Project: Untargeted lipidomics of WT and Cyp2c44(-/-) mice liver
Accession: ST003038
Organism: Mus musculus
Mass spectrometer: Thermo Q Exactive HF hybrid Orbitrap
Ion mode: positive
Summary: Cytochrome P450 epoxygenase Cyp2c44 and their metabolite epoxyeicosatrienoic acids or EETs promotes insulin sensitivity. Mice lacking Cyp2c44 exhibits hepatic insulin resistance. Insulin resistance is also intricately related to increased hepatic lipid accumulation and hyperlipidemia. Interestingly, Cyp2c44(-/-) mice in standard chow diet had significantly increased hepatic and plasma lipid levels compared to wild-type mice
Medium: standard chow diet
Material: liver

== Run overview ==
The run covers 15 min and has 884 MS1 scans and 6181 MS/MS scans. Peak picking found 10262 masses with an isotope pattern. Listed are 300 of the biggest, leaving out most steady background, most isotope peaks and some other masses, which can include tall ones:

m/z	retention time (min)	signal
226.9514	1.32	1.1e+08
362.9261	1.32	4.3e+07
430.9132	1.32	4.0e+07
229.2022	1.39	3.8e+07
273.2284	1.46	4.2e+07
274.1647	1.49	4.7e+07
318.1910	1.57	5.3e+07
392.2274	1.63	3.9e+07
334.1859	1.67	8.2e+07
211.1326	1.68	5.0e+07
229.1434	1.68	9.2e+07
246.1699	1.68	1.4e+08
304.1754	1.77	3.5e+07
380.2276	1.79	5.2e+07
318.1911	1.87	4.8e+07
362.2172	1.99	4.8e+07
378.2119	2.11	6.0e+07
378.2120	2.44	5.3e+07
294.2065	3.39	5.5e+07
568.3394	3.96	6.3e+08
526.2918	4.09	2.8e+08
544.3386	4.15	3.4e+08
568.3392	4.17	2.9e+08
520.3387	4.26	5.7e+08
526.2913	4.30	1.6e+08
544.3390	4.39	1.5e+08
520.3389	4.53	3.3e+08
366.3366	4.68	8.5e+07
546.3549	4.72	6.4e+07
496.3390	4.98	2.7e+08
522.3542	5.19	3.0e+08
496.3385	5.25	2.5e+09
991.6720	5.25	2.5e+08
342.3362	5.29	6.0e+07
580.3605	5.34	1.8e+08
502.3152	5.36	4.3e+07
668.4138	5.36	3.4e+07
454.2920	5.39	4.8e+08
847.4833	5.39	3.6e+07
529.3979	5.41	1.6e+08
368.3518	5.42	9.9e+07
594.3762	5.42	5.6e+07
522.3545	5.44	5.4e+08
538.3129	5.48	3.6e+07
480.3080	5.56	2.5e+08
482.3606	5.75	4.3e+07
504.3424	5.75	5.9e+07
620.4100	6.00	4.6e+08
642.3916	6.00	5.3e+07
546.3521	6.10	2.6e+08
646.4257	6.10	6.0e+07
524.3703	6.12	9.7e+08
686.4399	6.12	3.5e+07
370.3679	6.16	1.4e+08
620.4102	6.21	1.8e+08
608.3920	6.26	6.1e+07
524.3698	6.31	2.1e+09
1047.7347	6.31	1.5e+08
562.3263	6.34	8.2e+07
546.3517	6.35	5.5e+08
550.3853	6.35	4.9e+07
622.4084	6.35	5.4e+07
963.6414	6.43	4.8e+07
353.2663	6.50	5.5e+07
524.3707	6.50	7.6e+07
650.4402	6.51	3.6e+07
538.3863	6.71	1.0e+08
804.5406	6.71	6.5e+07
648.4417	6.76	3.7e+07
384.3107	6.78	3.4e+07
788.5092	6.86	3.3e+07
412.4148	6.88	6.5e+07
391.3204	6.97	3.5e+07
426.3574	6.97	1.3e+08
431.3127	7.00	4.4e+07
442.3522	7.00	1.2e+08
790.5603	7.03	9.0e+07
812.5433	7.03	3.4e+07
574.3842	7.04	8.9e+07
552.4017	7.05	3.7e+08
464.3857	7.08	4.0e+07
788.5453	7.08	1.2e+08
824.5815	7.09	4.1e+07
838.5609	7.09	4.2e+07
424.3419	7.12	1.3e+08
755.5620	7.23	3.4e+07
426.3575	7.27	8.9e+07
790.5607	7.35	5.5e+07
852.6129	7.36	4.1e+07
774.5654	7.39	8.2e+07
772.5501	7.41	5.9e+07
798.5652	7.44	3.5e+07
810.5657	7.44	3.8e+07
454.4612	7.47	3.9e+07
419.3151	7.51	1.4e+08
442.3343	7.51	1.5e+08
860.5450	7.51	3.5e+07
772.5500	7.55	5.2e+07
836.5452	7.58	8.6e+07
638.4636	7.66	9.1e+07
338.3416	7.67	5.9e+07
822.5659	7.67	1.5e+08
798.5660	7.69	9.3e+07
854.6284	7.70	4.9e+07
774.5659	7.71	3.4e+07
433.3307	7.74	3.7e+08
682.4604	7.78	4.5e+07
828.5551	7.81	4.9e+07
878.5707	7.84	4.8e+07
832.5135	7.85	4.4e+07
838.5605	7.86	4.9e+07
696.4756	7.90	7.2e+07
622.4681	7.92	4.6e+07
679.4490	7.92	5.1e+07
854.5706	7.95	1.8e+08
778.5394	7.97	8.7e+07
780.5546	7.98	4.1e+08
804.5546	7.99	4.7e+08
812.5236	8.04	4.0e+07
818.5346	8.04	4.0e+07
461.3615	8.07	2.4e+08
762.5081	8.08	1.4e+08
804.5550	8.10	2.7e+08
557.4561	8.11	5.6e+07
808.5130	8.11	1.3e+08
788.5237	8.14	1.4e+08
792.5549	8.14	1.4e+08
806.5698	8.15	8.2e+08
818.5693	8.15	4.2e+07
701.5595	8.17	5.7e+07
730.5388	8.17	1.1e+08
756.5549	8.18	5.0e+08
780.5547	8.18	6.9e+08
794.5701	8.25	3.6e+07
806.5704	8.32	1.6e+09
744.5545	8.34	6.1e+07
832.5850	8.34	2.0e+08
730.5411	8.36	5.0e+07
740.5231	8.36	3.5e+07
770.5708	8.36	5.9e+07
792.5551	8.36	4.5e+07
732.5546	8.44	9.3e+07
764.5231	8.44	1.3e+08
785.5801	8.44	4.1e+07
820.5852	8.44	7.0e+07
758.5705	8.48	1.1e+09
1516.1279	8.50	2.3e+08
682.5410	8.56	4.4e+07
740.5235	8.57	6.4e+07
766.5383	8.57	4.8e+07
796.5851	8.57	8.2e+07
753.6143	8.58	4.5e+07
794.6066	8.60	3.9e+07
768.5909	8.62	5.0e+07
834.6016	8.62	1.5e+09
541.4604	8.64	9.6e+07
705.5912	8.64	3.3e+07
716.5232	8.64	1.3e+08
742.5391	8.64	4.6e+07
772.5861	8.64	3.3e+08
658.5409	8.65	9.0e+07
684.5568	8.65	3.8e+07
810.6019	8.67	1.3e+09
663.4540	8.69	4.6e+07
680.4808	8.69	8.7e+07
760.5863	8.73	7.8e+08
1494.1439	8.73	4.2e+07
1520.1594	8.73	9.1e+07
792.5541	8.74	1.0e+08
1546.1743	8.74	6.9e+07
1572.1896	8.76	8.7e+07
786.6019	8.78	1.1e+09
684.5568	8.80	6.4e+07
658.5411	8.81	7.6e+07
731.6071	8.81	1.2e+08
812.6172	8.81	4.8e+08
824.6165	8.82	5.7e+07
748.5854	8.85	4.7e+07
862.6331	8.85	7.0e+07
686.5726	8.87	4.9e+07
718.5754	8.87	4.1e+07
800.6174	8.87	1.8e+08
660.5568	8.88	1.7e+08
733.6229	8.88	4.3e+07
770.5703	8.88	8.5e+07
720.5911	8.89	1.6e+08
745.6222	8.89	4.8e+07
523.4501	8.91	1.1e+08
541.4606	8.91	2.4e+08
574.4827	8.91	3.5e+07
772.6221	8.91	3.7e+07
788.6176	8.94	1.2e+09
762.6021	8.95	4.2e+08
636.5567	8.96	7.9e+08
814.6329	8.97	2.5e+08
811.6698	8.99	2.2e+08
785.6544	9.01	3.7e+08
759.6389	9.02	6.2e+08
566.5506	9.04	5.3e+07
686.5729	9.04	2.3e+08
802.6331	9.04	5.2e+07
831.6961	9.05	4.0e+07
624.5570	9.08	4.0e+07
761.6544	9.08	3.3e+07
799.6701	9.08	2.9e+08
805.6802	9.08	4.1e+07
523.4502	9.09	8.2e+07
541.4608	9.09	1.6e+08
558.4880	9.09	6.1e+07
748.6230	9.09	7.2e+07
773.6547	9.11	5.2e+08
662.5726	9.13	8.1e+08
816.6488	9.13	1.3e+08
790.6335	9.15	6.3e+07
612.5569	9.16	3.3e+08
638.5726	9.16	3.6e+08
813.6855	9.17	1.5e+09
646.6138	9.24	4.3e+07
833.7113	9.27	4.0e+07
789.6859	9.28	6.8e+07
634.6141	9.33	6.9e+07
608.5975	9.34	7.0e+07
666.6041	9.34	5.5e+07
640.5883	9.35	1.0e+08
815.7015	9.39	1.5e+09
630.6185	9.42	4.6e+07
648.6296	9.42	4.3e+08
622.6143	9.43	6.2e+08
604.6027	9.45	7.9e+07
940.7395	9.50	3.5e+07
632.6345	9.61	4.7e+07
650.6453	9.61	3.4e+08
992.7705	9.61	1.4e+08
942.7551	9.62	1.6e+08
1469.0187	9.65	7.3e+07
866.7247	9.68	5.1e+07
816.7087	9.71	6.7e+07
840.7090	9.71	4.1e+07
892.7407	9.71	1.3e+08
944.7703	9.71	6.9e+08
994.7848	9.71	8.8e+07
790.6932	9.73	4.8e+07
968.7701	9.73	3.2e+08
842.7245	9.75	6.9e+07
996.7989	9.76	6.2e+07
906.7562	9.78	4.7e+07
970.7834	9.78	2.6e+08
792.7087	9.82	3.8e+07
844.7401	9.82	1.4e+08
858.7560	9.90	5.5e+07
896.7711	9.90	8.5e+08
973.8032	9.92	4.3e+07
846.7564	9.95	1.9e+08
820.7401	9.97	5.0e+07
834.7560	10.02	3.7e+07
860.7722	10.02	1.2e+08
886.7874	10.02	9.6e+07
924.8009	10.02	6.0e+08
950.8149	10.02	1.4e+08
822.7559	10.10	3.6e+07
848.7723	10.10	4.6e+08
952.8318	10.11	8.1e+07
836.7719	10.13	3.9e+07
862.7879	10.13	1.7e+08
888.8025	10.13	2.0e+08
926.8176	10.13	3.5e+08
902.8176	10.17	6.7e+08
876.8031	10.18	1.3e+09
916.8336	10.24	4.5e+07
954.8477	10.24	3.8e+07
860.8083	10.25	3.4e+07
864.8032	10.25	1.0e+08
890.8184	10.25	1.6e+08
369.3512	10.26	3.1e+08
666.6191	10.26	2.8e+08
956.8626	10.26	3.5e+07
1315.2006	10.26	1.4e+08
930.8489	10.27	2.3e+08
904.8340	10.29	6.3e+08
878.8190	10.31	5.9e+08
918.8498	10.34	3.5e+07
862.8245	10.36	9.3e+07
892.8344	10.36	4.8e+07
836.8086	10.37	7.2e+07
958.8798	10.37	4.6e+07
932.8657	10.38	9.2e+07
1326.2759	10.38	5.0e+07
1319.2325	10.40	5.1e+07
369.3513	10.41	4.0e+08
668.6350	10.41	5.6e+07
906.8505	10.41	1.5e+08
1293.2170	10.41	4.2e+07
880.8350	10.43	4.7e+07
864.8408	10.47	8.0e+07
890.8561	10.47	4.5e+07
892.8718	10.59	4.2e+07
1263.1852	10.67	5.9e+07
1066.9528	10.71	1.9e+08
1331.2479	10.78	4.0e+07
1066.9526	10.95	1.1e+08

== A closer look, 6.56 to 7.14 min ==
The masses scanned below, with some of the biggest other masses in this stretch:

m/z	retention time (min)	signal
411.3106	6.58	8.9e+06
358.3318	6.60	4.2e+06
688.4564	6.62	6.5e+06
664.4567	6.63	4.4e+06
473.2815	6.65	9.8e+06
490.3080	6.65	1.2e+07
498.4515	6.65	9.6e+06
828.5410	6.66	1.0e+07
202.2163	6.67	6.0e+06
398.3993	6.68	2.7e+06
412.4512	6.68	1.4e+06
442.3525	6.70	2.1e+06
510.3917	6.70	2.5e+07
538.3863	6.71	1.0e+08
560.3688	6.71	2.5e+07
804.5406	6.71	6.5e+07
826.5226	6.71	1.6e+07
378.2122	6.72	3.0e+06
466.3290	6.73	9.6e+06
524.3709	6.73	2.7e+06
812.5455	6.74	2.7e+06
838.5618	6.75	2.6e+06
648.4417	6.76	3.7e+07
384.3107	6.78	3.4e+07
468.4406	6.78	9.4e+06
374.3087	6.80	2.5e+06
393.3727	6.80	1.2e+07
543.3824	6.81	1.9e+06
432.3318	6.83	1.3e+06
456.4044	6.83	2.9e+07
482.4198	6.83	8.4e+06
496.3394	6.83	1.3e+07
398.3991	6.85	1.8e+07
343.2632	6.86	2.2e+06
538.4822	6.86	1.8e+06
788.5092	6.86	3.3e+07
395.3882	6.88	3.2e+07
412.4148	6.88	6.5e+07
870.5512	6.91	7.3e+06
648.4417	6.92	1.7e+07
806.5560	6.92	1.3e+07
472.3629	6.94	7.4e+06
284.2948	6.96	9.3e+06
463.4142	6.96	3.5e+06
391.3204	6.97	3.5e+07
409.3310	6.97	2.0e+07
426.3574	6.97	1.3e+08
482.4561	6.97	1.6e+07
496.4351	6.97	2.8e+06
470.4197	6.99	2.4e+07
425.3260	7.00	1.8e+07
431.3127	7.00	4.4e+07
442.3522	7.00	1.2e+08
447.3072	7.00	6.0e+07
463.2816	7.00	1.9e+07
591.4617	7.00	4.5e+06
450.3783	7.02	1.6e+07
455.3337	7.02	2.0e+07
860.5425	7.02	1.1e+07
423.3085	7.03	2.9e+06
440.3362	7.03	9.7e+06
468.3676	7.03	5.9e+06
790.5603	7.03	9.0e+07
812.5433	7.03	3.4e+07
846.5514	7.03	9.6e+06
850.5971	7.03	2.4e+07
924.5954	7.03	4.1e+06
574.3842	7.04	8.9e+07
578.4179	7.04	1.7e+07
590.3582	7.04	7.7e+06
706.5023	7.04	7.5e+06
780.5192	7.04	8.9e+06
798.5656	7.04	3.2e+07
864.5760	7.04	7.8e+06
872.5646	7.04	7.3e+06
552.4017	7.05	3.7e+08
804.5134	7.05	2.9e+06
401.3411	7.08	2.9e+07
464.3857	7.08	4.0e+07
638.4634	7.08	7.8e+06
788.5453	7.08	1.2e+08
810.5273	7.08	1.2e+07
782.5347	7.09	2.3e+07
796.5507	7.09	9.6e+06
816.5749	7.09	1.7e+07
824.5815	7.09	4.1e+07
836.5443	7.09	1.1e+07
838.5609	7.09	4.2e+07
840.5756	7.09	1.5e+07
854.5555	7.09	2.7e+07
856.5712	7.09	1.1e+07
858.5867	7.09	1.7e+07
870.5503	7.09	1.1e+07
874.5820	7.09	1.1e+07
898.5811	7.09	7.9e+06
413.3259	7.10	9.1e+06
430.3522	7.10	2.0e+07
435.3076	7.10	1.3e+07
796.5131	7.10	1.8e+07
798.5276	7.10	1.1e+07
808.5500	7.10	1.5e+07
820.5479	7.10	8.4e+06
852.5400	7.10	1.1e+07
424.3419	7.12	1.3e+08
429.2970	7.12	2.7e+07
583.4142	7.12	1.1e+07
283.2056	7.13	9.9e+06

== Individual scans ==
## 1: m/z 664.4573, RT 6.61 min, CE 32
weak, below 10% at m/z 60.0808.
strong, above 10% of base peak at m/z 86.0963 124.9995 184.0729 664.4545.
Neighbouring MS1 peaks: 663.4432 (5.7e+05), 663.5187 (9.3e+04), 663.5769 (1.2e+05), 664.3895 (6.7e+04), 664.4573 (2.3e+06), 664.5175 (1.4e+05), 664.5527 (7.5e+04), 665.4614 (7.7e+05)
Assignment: Likely the lipid PC 26:1;O (C34H66NO9P, [M+H]+).
Peak formulas, by exact mass: 60.0808 C3H10N+ | 86.0963 C5H12N+ | 124.9995 C2H6O4P+ | 184.0729 C5H15NO4P+ | 664.4545 C34H67NO9P+ (precursor)

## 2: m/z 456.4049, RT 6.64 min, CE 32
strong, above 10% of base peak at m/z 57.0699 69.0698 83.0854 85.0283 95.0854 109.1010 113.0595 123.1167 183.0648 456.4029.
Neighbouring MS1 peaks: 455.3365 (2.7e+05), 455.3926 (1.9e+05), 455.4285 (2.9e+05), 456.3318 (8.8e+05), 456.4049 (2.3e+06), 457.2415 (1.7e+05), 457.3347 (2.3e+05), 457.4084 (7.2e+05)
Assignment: acylcarnitine; CAR 20:0; C27H53NO4; [M+H]+. Branching and the place of the chain on the backbone are not determined.
Peak formulas, by exact mass: 57.0699 C4H9+ | 69.0698 C5H9+ | 83.0854 C6H11+ | 85.0283 C4H5O2+ | 95.0854 C7H11+ | 109.1010 C8H13+ | 113.0595 C6H9O2+ | 456.4029 C27H54NO4+ (precursor)

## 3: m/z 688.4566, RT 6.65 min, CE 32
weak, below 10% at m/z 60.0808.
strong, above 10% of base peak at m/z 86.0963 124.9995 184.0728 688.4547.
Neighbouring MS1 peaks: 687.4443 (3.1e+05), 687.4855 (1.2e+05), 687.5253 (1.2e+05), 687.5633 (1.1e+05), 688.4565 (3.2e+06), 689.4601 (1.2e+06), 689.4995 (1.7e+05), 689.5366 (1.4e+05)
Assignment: Best ion formula, uncertain: C36H67NO9P+.
Peak formulas, by exact mass: 60.0808 C3H10N+ | 86.0963 C5H12N+ | 124.9995 C2H6O4P+ | 184.0728 C5H15NO4P+ | 688.4547 C36H67NO9P+ (precursor)

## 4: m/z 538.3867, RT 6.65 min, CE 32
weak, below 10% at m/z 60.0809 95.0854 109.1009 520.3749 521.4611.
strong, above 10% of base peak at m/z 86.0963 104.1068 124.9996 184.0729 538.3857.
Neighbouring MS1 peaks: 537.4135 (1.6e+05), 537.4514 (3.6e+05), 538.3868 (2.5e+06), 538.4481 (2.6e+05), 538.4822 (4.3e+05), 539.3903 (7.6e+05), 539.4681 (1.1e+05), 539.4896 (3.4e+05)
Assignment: [M+H]+ of LPC 19:0, C27H56NO7P (rule-based lipid annotation). Branching and the place of the chain on the backbone are not determined.
Peak formulas, by exact mass: 60.0809 C3H10N+ | 86.0963 C5H12N+ | 95.0854 C7H11+ | 104.1068 C5H14NO+ | 109.1009 C8H13+ | 124.9996 C2H6O4P+ | 184.0729 C5H15NO4P+ | 520.3749 C27H55NO6P+ | 538.3857 C27H57NO7P+ (precursor)

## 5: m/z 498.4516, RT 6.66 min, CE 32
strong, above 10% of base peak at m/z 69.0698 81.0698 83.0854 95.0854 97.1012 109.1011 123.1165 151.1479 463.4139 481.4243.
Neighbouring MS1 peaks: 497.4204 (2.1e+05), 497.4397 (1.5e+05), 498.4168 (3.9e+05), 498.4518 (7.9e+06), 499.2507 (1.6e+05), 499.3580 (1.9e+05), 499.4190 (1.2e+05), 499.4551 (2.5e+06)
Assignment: The ion is C30H60NO4+.
Peak formulas, by exact mass: 69.0698 C5H9+ | 81.0698 C6H9+ | 83.0854 C6H11+ | 95.0854 C7H11+ | 97.1012 C7H13+ | 109.1011 C8H13+ | 151.1479 C11H19+ | 463.4139 C30H55O3+ | 481.4243 C30H57O4+

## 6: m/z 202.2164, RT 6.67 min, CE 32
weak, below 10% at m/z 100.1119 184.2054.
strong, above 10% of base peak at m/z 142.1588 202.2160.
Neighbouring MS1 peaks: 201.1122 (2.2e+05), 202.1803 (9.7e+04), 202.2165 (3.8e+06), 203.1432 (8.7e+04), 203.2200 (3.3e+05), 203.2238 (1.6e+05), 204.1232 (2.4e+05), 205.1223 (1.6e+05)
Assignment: Likely formula C12H27NO ([M+H]+, ion C12H28NO+).
Peak formulas, by exact mass: 100.1119 C6H14N+ | 142.1588 C9H20N+ | 184.2054 C12H26N+ | 202.2160 C12H28NO+ (precursor)
Structure candidates for C12H27NO [M+H]+, most likely first: 4-(dibutylamino)butan-2-ol, CCCCN(CCCC)CCC(C)O (in silico) 0.16 | none of these 0.84

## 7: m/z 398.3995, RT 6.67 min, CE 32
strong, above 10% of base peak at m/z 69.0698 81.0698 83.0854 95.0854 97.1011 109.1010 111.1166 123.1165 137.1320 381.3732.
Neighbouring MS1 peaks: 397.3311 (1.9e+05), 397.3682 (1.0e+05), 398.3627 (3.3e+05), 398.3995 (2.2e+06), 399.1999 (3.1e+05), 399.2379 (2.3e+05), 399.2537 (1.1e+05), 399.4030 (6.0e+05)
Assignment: Likely formula C25H48O2 ([M+NH4]+, ion C25H52NO2+).
Peak formulas, by exact mass: 69.0698 C5H9+ | 81.0698 C6H9+ | 83.0854 C6H11+ | 95.0854 C7H11+ | 97.1011 C7H13+ | 109.1010 C8H13+ | 111.1166 C8H15+ | 137.1320 C10H17+ | 381.3732 C25H49O2+

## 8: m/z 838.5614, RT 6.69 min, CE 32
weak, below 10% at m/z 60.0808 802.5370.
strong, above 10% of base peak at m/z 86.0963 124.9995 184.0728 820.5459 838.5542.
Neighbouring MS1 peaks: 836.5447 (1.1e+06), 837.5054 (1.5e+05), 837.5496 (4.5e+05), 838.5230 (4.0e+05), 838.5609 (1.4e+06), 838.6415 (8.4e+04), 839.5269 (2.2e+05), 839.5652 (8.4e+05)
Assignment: Mass differences fit H2O to 820.5459. By mass alone: 86.0963 C5H12N+.

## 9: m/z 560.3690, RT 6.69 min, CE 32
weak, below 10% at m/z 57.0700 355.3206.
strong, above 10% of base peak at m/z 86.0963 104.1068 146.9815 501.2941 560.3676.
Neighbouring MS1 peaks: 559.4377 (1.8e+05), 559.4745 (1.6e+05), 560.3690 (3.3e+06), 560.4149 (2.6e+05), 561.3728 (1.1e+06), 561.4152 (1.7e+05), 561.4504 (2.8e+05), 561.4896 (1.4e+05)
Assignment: Appears at about the same time as scan 4, and the two masses fit one molecule, C27H56NO7P, as [M+H]+ there and [M+Na]+ here. Tentatively the lipid LPC 19:0 (C27H56NO7P, [M+Na]+).
Peak formulas, by exact mass: 57.0700 C4H9+ | 86.0963 C5H12N+ | 104.1068 C5H14NO+ | 146.9815 C2H5NaO4P+ | 355.3206 C22H43O3+ | 501.2941 C24H47NaO7P+ | 560.3676 C27H56NNaO7P+ (precursor)

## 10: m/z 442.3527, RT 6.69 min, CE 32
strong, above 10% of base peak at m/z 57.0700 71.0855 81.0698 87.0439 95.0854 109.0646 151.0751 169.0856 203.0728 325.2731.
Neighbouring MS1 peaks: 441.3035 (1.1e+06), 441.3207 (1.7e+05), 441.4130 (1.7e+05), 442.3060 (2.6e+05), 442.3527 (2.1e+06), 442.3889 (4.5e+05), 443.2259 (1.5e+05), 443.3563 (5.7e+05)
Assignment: The ion is C25H48NO5+.
Peak formulas, by exact mass: 57.0700 C4H9+ | 71.0855 C5H11+ | 81.0698 C6H9+ | 87.0439 C4H7O2+ | 95.0854 C7H11+ | 109.0646 C7H9O+ | 151.0751 C9H11O2+ | 169.0856 C9H13O3+ | 325.2731 C20H37O3+

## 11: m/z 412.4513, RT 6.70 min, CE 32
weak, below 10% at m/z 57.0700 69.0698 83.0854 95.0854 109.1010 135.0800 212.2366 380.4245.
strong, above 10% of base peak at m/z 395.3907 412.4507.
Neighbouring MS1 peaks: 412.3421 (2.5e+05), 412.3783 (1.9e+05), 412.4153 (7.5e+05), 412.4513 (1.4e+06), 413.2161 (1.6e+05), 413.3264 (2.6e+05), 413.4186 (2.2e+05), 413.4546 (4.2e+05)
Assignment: Mass differences fit CH4O to 380.4245. By mass alone: 109.1010 C8H13+, 95.0854 C7H11+, 83.0854 C6H11+, 69.0698 C5H9+, 57.0700 C4H9+.

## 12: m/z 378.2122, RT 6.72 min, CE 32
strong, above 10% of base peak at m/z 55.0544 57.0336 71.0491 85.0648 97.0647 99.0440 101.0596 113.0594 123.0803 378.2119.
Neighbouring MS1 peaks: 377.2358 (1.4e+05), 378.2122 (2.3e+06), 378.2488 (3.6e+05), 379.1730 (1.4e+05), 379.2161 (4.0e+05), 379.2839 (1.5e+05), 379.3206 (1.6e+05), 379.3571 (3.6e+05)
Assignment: Best ion formula, uncertain: C17H32NO8+.
Peak formulas, by exact mass: 55.0544 C4H7+ | 57.0336 C3H5O+ | 71.0491 C4H7O+ | 85.0648 C5H9O+ | 97.0647 C6H9O+ | 99.0440 C5H7O2+ | 101.0596 C5H9O2+ | 113.0594 C6H9O2+ | 378.2119 C17H32NO8+ (precursor)

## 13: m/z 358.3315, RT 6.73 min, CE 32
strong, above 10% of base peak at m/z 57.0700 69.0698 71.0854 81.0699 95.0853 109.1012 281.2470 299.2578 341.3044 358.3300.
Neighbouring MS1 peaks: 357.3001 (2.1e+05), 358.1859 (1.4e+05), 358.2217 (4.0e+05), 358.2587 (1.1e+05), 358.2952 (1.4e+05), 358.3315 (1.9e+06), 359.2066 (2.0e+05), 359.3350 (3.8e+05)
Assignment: The ion is C21H44NO3+.
Peak formulas, by exact mass: 57.0700 C4H9+ | 69.0698 C5H9+ | 71.0854 C5H11+ | 81.0699 C6H9+ | 95.0853 C7H11+ | 109.1012 C8H13+ | 281.2470 C18H33O2+ | 299.2578 C18H35O3+ | 341.3044 C21H41O3+ | 358.3300 C21H44NO3+ (precursor)

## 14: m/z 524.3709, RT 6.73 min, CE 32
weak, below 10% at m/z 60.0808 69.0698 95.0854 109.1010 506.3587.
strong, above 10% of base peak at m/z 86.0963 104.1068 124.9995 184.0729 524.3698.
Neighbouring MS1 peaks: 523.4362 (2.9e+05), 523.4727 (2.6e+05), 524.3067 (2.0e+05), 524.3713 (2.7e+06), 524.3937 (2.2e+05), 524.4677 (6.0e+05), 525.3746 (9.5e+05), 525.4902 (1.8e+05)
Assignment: [M+H]+ of LPC 18:0, C26H54NO7P (rule-based lipid annotation). Branching and the place of the chain on the backbone are not determined.
Peak formulas, by exact mass: 60.0808 C3H10N+ | 69.0698 C5H9+ | 86.0963 C5H12N+ | 95.0854 C7H11+ | 104.1068 C5H14NO+ | 109.1010 C8H13+ | 124.9995 C2H6O4P+ | 184.0729 C5H15NO4P+ | 506.3587 C26H53NO6P+ | 524.3698 C26H55NO7P+ (precursor)

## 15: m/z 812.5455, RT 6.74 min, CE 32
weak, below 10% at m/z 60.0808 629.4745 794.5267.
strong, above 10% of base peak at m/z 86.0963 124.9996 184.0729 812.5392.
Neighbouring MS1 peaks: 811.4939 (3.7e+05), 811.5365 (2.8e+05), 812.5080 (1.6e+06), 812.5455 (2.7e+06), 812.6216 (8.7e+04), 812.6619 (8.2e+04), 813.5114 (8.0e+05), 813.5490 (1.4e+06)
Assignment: Likely formula C44H78NO10P ([M+H]+, ion C44H79NO10P+).
Peak formulas, by exact mass: 60.0808 C3H10N+ | 86.0963 C5H12N+ | 124.9996 C2H6O4P+ | 184.0729 C5H15NO4P+ | 794.5267 C44H77NO9P+ | 812.5392 C44H79NO10P+ (precursor)

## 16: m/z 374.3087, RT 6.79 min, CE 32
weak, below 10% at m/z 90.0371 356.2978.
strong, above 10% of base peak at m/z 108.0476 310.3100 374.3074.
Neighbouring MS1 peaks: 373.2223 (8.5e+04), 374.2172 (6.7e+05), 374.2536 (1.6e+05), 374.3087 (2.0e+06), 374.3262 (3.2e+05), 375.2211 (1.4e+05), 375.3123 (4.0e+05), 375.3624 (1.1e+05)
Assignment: Best ion formula, uncertain: C21H44NO2S+.
Peak formulas, by exact mass: 90.0371 C3H8NS+ | 108.0476 C3H10NOS+ | 310.3100 C20H40NO+ | 356.2978 C21H42NOS+ | 374.3074 C21H44NO2S+ (precursor)

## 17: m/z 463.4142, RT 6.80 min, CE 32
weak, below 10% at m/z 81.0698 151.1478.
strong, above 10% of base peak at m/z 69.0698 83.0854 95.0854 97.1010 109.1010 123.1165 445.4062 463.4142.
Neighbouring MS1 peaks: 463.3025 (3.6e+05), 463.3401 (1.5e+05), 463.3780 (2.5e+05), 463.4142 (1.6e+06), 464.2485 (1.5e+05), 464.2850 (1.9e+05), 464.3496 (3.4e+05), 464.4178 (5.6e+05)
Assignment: Best ion formula, uncertain: C30H55O3+.
Peak formulas, by exact mass: 69.0698 C5H9+ | 81.0698 C6H9+ | 83.0854 C6H11+ | 95.0854 C7H11+ | 97.1010 C7H13+ | 109.1010 C8H13+ | 151.1478 C11H19+ | 463.4142 C30H55O3+ (precursor)

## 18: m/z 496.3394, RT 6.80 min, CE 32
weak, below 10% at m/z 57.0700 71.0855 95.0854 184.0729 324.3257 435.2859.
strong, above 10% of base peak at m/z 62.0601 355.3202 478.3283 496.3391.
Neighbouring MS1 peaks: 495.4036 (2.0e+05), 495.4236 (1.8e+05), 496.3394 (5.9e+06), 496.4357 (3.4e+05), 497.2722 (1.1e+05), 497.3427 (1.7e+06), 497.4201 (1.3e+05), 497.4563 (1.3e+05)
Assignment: The ion is C24H51NO7P+. Class: Glycerophospholipids.
Peak formulas, by exact mass: 57.0700 C4H9+ | 62.0601 C2H8NO+ | 71.0855 C5H11+ | 95.0854 C7H11+ | 184.0729 C5H15NO4P+ | 324.3257 C21H42NO+ | 355.3202 C22H43O3+ | 435.2859 C22H44O6P+ | 478.3283 C24H49NO6P+ | 496.3391 C24H51NO7P+ (precursor)

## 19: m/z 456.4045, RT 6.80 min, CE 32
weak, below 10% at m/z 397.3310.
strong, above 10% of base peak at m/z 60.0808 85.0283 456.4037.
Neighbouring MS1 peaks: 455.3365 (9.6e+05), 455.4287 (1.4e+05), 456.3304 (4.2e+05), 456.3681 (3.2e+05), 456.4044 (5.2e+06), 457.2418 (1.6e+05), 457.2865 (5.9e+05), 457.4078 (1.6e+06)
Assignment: acylcarnitine; CAR 20:0; C27H53NO4; [M+H]+. Branching and the place of the chain on the backbone are not determined.
Peak formulas, by exact mass: 60.0808 C3H10N+ | 85.0283 C4H5O2+ | 397.3310 C24H45O4+ | 456.4037 C27H54NO4+ (precursor)

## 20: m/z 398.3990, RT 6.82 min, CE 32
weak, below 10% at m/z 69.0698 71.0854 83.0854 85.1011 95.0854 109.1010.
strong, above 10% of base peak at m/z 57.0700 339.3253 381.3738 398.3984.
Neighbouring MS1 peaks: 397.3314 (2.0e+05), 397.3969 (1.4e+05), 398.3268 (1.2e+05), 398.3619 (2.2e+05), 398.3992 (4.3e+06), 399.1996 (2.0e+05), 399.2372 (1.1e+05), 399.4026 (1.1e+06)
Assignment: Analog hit: Arachidoyl Ethanolamide | CCCCCCCCCCCCCCCCCCCC(=O)NCCO | [M+H]+ | delta +42.0470 | +C3H6. Formula C25H51NO2, [M+H]+. The formula is firmer than the structure.
Peak formulas, by exact mass: 69.0698 C5H9+ | 71.0854 C5H11+ | 83.0854 C6H11+ | 85.1011 C6H13+ | 95.0854 C7H11+ | 109.1010 C8H13+ | 339.3253 C22H43O2+ | 381.3738 C25H49O2+ | 398.3984 C25H52NO2+ (precursor)

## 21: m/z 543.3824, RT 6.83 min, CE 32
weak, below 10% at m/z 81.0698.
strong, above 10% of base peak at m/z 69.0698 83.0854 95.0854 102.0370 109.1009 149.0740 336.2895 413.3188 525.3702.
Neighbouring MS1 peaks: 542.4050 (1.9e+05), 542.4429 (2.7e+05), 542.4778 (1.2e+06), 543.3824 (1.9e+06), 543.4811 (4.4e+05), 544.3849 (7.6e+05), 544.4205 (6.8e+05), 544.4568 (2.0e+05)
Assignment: Likely formula C29H54N2O5S ([M+H]+, ion C29H55N2O5S+).
Peak formulas, by exact mass: 69.0698 C5H9+ | 81.0698 C6H9+ | 83.0854 C6H11+ | 95.0854 C7H11+ | 102.0370 C4H8NS+ | 109.1009 C8H13+ | 149.0740 C5H13N2OS+ | 336.2895 C21H38NO2+ | 413.3188 C23H45N2O2S+ | 525.3702 C29H53N2O4S+
Structure candidates for C29H54N2O5S [M+H]+, most likely first: CCCCCCCCC=CCCCCCCCC(=O)SCCNC(=O)CCNC(=O)C(O)C(C)(C)CO (in silico) 0.11 | none of these 0.89

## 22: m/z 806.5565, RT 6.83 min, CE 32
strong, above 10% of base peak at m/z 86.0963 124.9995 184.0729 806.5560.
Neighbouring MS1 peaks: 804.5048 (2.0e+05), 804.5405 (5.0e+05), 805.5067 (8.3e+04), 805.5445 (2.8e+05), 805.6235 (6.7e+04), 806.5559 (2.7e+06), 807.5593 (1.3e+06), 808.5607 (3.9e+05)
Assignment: The ion is C42H81NO11P+.
Peak formulas, by exact mass: 86.0963 C5H12N+ | 124.9995 C2H6O4P+ | 184.0729 C5H15NO4P+ | 806.5560 C42H81NO11P+ (precursor)

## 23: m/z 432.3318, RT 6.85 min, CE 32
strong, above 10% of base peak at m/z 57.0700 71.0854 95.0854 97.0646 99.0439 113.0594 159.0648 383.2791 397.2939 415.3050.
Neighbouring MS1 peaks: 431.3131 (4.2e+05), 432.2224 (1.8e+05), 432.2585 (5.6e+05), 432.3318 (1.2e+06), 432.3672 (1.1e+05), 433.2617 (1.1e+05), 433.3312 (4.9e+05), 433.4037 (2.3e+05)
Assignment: Likely formula C23H42O6 ([M+NH4]+, ion C23H46NO6+).
Peak formulas, by exact mass: 57.0700 C4H9+ | 71.0854 C5H11+ | 95.0854 C7H11+ | 97.0646 C6H9O+ | 99.0439 C5H7O2+ | 113.0594 C6H9O2+ | 159.0648 C7H11O4+ | 383.2791 C22H39O5+ | 397.2939 C23H41O5+ | 415.3050 C23H43O6+

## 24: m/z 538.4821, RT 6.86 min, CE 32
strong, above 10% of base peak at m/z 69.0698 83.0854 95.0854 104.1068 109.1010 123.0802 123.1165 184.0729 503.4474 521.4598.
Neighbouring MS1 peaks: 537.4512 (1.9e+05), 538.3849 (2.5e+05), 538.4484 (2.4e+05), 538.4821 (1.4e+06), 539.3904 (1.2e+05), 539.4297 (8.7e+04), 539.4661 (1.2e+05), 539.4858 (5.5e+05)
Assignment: By mass alone: 109.1010 C8H13+, 104.1068 C5H14NO+, 95.0854 C7H11+, 83.0854 C6H11+, 69.0698 C5H9+.

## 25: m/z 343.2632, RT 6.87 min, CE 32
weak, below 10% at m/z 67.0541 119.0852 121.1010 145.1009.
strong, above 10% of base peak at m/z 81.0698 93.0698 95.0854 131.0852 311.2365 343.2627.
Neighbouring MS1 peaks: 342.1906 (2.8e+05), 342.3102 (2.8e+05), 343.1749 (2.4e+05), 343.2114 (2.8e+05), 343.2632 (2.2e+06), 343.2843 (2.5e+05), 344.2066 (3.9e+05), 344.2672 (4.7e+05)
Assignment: The ion is C23H35O2+. Class: Fatty Acyls.
Peak formulas, by exact mass: 67.0541 C5H7+ | 81.0698 C6H9+ | 93.0698 C7H9+ | 95.0854 C7H11+ | 119.0852 C9H11+ | 131.0852 C10H11+ | 145.1009 C11H13+ | 311.2365 C22H31O+ | 343.2627 C23H35O2+ (precursor)

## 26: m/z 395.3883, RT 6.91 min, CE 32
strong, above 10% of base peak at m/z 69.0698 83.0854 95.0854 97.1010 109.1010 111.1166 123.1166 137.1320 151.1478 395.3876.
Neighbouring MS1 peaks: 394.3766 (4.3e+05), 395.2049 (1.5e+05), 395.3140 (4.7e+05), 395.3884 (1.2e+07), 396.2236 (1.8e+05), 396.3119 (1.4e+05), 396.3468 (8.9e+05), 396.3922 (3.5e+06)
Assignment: The ion is C26H51O2+. Another ion of the same compound would help confirm this.
Peak formulas, by exact mass: 69.0698 C5H9+ | 83.0854 C6H11+ | 95.0854 C7H11+ | 97.1010 C7H13+ | 109.1010 C8H13+ | 111.1166 C8H15+ | 137.1320 C10H17+ | 151.1478 C11H19+ | 395.3876 C26H51O2+ (precursor)

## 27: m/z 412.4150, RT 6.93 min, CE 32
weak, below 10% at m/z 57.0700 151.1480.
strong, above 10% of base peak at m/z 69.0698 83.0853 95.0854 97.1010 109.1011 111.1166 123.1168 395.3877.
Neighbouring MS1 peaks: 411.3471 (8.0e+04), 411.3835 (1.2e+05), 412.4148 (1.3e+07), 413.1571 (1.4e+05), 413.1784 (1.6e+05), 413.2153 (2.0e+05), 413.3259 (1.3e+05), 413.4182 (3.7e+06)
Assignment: Likely formula C26H50O2 ([M+NH4]+, ion C26H54NO2+).
Peak formulas, by exact mass: 57.0700 C4H9+ | 69.0698 C5H9+ | 83.0853 C6H11+ | 95.0854 C7H11+ | 97.1010 C7H13+ | 109.1011 C8H13+ | 111.1166 C8H15+ | 151.1480 C11H19+ | 395.3877 C26H51O2+

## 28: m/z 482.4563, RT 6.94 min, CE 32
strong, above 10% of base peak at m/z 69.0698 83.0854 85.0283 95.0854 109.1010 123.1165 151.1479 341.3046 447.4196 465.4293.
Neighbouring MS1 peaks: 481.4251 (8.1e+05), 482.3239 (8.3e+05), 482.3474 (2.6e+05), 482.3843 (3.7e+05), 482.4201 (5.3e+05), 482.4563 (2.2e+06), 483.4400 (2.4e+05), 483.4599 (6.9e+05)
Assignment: The ion is C30H60NO3+.
Peak formulas, by exact mass: 69.0698 C5H9+ | 83.0854 C6H11+ | 85.0283 C4H5O2+ | 95.0854 C7H11+ | 109.1010 C8H13+ | 151.1479 C11H19+ | 341.3046 C21H41O3+ | 447.4196 C30H55O2+ | 465.4293 C30H57O3+

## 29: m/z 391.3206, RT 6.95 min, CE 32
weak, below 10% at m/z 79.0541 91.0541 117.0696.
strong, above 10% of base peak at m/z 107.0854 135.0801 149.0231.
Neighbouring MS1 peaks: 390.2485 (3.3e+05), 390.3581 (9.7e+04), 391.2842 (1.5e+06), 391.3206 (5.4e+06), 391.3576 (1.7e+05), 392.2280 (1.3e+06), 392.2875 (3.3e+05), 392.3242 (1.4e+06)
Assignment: The ion is C25H43O3+.
Peak formulas, by exact mass: 79.0541 C6H7+ | 91.0541 C7H7+ | 107.0854 C8H11+ | 117.0696 C9H9+ | 135.0801 C9H11O+

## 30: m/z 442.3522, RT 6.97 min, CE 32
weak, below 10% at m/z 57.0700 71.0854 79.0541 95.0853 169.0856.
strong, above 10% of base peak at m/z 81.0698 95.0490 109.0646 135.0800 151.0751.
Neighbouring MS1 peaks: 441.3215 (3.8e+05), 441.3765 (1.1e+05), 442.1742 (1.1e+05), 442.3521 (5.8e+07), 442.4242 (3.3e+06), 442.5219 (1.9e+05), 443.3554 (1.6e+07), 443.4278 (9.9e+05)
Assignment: Likely formula C25H44O5 ([M+NH4]+, ion C25H48NO5+).
Peak formulas, by exact mass: 57.0700 C4H9+ | 71.0854 C5H11+ | 79.0541 C6H7+ | 81.0698 C6H9+ | 95.0490 C6H7O+ | 95.0853 C7H11+ | 109.0646 C7H9O+ | 135.0800 C9H11O+ | 151.0751 C9H11O2+ | 169.0856 C9H13O3+

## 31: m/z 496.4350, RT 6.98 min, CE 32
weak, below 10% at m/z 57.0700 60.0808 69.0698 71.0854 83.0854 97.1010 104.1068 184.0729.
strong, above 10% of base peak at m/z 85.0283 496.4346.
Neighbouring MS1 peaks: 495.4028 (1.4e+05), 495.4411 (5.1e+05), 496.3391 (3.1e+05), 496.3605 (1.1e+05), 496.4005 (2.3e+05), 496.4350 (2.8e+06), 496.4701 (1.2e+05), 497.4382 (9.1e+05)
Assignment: acylcarnitine; CAR 23:1; C30H57NO4; [M+H]+.
Peak formulas, by exact mass: 57.0700 C4H9+ | 60.0808 C3H10N+ | 69.0698 C5H9+ | 71.0854 C5H11+ | 83.0854 C6H11+ | 85.0283 C4H5O2+ | 97.1010 C7H13+ | 104.1068 C5H14NO+ | 496.4346 C30H58NO4+ (precursor)

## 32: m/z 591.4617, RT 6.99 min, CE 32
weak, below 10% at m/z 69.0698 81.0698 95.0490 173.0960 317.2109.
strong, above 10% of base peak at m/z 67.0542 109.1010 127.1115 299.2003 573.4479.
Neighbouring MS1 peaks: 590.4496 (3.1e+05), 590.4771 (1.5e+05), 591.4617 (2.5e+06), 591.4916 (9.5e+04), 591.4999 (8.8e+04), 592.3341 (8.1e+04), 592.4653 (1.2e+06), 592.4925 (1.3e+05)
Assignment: The ion is C36H63O6+.
Peak formulas, by exact mass: 67.0542 C5H7+ | 69.0698 C5H9+ | 81.0698 C6H9+ | 95.0490 C6H7O+ | 109.1010 C8H13+ | 127.1115 C8H15O+ | 173.0960 C12H13O+ | 299.2003 C20H27O2+ | 317.2109 C20H29O3+ | 573.4479 C36H61O5+

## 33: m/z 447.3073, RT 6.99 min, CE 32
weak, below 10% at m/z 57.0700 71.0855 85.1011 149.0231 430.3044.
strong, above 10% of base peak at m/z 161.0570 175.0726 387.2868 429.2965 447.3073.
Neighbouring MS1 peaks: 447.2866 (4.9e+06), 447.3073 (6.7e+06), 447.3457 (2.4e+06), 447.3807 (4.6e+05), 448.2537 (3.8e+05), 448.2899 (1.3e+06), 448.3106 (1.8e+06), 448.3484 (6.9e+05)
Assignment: Elutes with scan 30, and together they fit one molecule, C25H44O5, as [M+NH4]+ there and [M+Na]+ here. So this ion is probably C25H44NaO5+.
Peak formulas, by exact mass: 57.0700 C4H9+ | 71.0855 C5H11+ | 85.1011 C6H13+ | 149.0231 C8H5O3+ | 161.0570 C8H10NaO2+ | 175.0726 C9H12NaO2+ | 387.2868 C23H40NaO3+ | 429.2965 C25H42NaO4+ | 447.3073 C25H44NaO5+ (precursor)

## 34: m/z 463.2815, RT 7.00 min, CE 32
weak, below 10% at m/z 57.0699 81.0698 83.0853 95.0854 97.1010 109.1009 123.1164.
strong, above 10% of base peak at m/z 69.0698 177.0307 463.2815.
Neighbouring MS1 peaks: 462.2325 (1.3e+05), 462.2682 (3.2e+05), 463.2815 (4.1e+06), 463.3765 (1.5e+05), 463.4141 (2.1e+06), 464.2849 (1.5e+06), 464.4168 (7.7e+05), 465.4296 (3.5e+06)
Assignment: Elutes with scan 30, and the two masses fit one molecule, C25H44O5, as [M+NH4]+ there and [M+K]+ here. The ion is then C25H44KO5+.
Peak formulas, by exact mass: 57.0699 C4H9+ | 69.0698 C5H9+ | 81.0698 C6H9+ | 83.0853 C6H11+ | 95.0854 C7H11+ | 97.1010 C7H13+ | 109.1009 C8H13+ | 177.0307 C8H10KO2+ | 463.2815 C25H44KO5+ (precursor)

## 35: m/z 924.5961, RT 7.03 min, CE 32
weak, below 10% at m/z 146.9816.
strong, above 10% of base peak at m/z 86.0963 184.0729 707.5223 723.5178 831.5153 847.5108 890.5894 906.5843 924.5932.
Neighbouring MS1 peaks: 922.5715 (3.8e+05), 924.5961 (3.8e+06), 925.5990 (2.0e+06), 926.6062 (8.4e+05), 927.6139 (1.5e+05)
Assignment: Best ion formula, uncertain: C50H87NO12P+.
Peak formulas, by exact mass: 86.0963 C5H12N+ | 184.0729 C5H15NO4P+ | 831.5153 C47H76O10P+ | 847.5108 C47H76O11P+ | 906.5843 C50H85NO11P+ | 924.5932 C50H87NO12P+ (precursor)

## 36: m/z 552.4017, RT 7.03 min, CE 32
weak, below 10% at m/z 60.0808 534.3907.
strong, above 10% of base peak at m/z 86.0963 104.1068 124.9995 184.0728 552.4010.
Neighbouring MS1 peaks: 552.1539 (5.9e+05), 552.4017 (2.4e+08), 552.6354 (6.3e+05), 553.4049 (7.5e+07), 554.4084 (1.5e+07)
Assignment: Level 3: LPC 20:0 | C28H58NO7P | [M+H]+.
Peak formulas, by exact mass: 60.0808 C3H10N+ | 86.0963 C5H12N+ | 104.1068 C5H14NO+ | 124.9995 C2H6O4P+ | 184.0728 C5H15NO4P+ | 534.3907 C28H57NO6P+ | 552.4010 C28H59NO7P+ (precursor)

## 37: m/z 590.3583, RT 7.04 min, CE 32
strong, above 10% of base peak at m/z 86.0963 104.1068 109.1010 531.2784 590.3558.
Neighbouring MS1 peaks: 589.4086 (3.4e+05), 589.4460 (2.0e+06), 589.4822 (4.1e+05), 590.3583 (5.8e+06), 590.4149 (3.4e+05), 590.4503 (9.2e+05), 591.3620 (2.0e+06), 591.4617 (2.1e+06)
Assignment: Elutes with scan 36, and the two masses fit one molecule, C28H58NO7P, as [M+H]+ there and [M+K]+ here. Likely the lipid PC O-20:0 (C28H58NO7P, [M+K]+). Another ion of the same compound would help confirm this.
Peak formulas, by exact mass: 86.0963 C5H12N+ | 104.1068 C5H14NO+ | 109.1010 C8H13+ | 590.3558 C28H58KNO7P+ (precursor)

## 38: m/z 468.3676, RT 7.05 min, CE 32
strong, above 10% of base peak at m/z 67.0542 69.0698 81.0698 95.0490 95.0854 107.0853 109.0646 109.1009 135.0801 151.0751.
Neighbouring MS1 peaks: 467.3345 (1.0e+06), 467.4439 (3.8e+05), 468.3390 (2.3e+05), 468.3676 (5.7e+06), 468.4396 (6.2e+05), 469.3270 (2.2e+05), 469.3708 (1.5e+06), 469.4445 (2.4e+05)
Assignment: Best ion formula, uncertain: C27H50NO5+.
Peak formulas, by exact mass: 67.0542 C5H7+ | 69.0698 C5H9+ | 81.0698 C6H9+ | 95.0490 C6H7O+ | 95.0854 C7H11+ | 107.0853 C8H11+ | 109.0646 C7H9O+ | 109.1009 C8H13+ | 135.0801 C9H11O+ | 151.0751 C9H11O2+

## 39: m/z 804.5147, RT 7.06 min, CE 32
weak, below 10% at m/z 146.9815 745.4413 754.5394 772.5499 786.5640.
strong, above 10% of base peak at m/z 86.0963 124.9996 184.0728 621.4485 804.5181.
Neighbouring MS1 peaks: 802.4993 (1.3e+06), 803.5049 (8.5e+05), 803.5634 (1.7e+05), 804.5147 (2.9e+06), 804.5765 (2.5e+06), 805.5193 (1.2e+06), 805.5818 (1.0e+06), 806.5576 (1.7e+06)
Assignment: Best ion formula, uncertain: C43H76NNaO9P+. Another ion of the same compound would help confirm this.
Peak formulas, by exact mass: 86.0963 C5H12N+ | 146.9815 C2H5NaO4P+ | 745.4413 C40H67NaO9P+ | 804.5181 C43H76NNaO9P+ (precursor)

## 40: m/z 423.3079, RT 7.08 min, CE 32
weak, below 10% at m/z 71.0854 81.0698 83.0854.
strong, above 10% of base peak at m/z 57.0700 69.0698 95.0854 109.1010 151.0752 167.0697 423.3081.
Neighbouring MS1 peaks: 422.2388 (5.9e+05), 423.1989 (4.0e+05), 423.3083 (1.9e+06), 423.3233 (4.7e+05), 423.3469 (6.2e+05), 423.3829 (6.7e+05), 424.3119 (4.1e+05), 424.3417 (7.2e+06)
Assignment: Formula candidates: C25H43O5+, score 0.43. By mass alone: 109.1010 C8H13+, 95.0854 C7H11+, 83.0854 C6H11+, 81.0698 C6H9+, 71.0854 C5H11+, 69.0698 C5H9+, 57.0700 C4H9+. The spectrum may be mixed.

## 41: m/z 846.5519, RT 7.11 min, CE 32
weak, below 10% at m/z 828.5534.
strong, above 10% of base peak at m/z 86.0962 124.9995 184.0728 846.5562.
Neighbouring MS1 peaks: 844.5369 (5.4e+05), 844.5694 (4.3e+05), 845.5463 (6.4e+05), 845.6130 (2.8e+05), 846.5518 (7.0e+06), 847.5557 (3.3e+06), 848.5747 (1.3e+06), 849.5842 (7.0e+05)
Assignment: Tentatively the lipid PC 36:4;O4 (C44H80NO12P, [M+H]+).
Peak formulas, by exact mass: 86.0962 C5H12N+ | 124.9995 C2H6O4P+ | 184.0728 C5H15NO4P+ | 846.5562 C44H81NO12P+ (precursor)

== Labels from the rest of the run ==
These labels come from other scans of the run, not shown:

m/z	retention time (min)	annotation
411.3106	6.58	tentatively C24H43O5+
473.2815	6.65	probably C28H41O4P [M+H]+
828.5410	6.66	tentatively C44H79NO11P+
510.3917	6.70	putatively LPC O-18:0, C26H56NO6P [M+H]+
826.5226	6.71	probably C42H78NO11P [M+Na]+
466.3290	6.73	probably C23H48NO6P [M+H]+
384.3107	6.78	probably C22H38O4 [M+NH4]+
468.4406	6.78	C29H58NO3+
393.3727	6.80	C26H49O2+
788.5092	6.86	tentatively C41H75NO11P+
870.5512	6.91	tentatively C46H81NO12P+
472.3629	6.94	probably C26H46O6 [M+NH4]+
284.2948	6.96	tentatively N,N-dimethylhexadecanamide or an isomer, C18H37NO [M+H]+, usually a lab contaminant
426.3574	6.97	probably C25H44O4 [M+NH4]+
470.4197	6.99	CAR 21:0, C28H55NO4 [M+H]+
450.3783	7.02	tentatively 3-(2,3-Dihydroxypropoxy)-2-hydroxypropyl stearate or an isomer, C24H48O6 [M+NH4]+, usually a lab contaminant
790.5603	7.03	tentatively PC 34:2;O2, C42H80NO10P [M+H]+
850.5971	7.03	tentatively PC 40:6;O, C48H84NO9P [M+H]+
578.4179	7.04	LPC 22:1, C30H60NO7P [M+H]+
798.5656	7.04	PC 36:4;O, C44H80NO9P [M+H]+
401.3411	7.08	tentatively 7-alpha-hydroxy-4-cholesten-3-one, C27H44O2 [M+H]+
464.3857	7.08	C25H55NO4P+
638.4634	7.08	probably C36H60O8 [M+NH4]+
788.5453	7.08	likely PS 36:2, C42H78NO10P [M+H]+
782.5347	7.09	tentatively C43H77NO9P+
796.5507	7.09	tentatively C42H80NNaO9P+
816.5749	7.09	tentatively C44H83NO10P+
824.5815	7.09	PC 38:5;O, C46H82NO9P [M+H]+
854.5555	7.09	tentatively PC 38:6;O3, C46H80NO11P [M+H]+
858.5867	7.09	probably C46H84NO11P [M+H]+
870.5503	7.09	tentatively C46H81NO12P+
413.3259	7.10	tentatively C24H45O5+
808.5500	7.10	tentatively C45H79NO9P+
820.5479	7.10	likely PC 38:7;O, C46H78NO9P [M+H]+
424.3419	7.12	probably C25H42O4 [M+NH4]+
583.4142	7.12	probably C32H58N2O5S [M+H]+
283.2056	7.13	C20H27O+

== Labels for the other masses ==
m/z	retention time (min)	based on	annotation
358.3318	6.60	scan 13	C21H44NO3+
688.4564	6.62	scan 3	tentatively C36H67NO9P+
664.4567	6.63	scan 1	likely PC 26:1;O, C34H66NO9P [M+H]+
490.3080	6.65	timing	probably [M+NH4]+ of the molecule that gives 473.2815 (C28H41O4P)
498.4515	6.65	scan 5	C30H60NO4+
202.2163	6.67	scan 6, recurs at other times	probably C12H27NO [M+H]+ (perhaps background, or a peak's tail)
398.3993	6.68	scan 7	probably C25H48O2 [M+NH4]+
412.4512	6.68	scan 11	not assigned
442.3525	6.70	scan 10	C25H48NO5+
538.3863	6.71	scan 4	LPC 19:0, C27H56NO7P [M+H]+
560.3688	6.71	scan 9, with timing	probably [M+Na]+ of the molecule that gives 538.3863 (LPC 19:0)
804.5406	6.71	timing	probably [M+H]+ of the molecule that gives 826.5226 (C42H78NO11P)
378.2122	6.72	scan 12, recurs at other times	tentatively C17H32NO8+ (perhaps background, or a peak's tail)
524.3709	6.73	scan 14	LPC 18:0, C26H54NO7P [M+H]+
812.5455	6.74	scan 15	probably C44H78NO10P [M+H]+
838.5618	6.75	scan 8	not assigned
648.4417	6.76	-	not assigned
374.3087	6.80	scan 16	tentatively C21H44NO2S+
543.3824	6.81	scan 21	probably C29H54N2O5S [M+H]+
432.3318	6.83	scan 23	probably C23H42O6 [M+NH4]+
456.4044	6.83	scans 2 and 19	CAR 20:0, C27H53NO4 [M+H]+
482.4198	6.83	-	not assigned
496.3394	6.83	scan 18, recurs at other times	C24H51NO7P+ (perhaps background, or a peak's tail)
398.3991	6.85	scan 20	probably C25H51NO2 [M+H]+
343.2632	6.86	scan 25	C23H35O2+
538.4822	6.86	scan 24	not assigned
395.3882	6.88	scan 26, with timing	probably [M+H]+ of the molecule that gives 412.4148 (C26H50O2)
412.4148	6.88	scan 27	probably C26H50O2 [M+NH4]+
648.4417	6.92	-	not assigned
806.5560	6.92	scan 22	C42H81NO11P+
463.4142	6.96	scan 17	tentatively C30H55O3+
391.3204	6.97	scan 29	C25H43O3+
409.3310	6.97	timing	probably [M+H]+ of the molecule that gives 426.3574 (C25H44O4)
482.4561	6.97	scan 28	C30H60NO3+
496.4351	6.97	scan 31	CAR 23:1, C30H57NO4 [M+H]+
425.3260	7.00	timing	probably [M+H]+ of the molecule that gives 442.3522 (C25H44O5)
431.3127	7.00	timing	probably [M+Na]+ of the molecule that gives 426.3574 (C25H44O4)
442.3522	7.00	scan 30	probably C25H44O5 [M+NH4]+
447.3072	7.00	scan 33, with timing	probably [M+Na]+ of the molecule that gives 442.3522 (C25H44O5)
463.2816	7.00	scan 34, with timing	probably [M+K]+ of the molecule that gives 442.3522 (C25H44O5)
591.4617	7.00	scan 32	C36H63O6+
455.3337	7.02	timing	probably [M+Na]+ of the molecule that gives 450.3783 (C24H48O6), usually a lab contaminant
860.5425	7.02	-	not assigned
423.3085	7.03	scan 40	not assigned
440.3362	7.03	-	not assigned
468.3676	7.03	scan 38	tentatively C27H50NO5+
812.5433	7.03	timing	probably [M+Na]+ of the molecule that gives 790.5603 (tentatively PC 34:2;O2)
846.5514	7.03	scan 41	tentatively PC 36:4;O4, C44H80NO12P [M+H]+
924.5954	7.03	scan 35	tentatively C50H87NO12P+
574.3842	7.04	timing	probably [M+Na]+ of the molecule that gives 552.4017 (LPC 20:0)
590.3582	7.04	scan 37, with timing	probably [M+K]+ of the molecule that gives 552.4017 (LPC 20:0)
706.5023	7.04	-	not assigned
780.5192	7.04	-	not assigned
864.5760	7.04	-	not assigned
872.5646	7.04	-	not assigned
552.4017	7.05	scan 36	LPC 20:0, C28H58NO7P [M+H]+
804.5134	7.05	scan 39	tentatively C43H76NNaO9P+
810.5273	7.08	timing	probably [M+Na]+ of the molecule that gives 788.5453 (likely PS 36:2)
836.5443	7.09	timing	probably [M+H-H2O]+ of the molecule that gives 854.5555 (tentatively PC 38:6;O3)
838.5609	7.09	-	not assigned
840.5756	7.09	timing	probably [M+H-H2O]+ of the molecule that gives 858.5867 (C46H84NO11P)
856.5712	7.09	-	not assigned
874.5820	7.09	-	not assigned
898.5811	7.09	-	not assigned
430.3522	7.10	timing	probably [M+NH4]+ of the molecule that gives 413.3259 (tentatively C24H44O5)
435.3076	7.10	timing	probably [M+Na]+ of the molecule that gives 413.3259 (tentatively C24H44O5)
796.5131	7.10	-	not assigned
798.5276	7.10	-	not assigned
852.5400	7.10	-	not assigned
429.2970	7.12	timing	probably [M+Na]+ of the molecule that gives 424.3419 (C25H42O4)

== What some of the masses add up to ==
- At 6.65 min, 2 masses probably come from one molecule, C28H41O4P: 473.2815 [M+H]+ and 490.3080 [M+NH4]+.
- At 6.71 min, 2 masses probably come from one molecule, LPC 19:0 (C27H56NO7P): 538.3863 [M+H]+ and 560.3688 [M+Na]+.
- At 6.71 min, 2 masses probably come from one molecule, C42H78NO11P: 826.5226 [M+Na]+ and 804.5406 [M+H]+.
- At 6.88 min, 2 masses probably come from one molecule, C26H50O2: 412.4148 [M+NH4]+ and 395.3882 [M+H]+.
- At 6.97 min, 3 masses probably come from one molecule, C25H44O4: 426.3574 [M+NH4]+, 409.3310 [M+H]+ and 431.3127 [M+Na]+.
- At 7.00 min, 4 masses probably come from one molecule, C25H44O5: 442.3522 [M+NH4]+, 425.3260 [M+H]+, 447.3072 [M+Na]+ and 463.2816 [M+K]+.
- At 7.02 min, 2 masses probably come from one molecule, tentatively 3-(2,3-Dihydroxypropoxy)-2-hydroxypropyl stearate or an isomer (C24H48O6), usually a lab contaminant: 450.3783 [M+NH4]+ and 455.3337 [M+Na]+.
- At 7.03 min, 2 masses probably come from one molecule, tentatively PC 34:2;O2 (C42H80NO10P): 790.5603 [M+H]+ and 812.5433 [M+Na]+.
- At 7.05 min, 3 masses probably come from one molecule, LPC 20:0 (C28H58NO7P): 552.4017 [M+H]+, 574.3842 [M+Na]+ and 590.3582 [M+K]+.
- At 7.08 min, 2 masses probably come from one molecule, likely PS 36:2 (C42H78NO10P): 788.5453 [M+H]+ and 810.5273 [M+Na]+.
- At 7.09 min, 2 masses probably come from one molecule, tentatively PC 38:6;O3 (C46H80NO11P): 854.5555 [M+H]+ and 836.5443 [M+H-H2O]+.
- At 7.09 min, 2 masses probably come from one molecule, C46H84NO11P: 858.5867 [M+H]+ and 840.5756 [M+H-H2O]+.
- At 7.10 min, 3 masses probably come from one molecule, C24H44O5: 413.3259 [M+H]+, 435.3076 [M+Na]+ and 430.3522 [M+NH4]+.
- At 7.12 min, 2 masses probably come from one molecule, C25H42O4: 424.3419 [M+NH4]+ and 429.2970 [M+Na]+.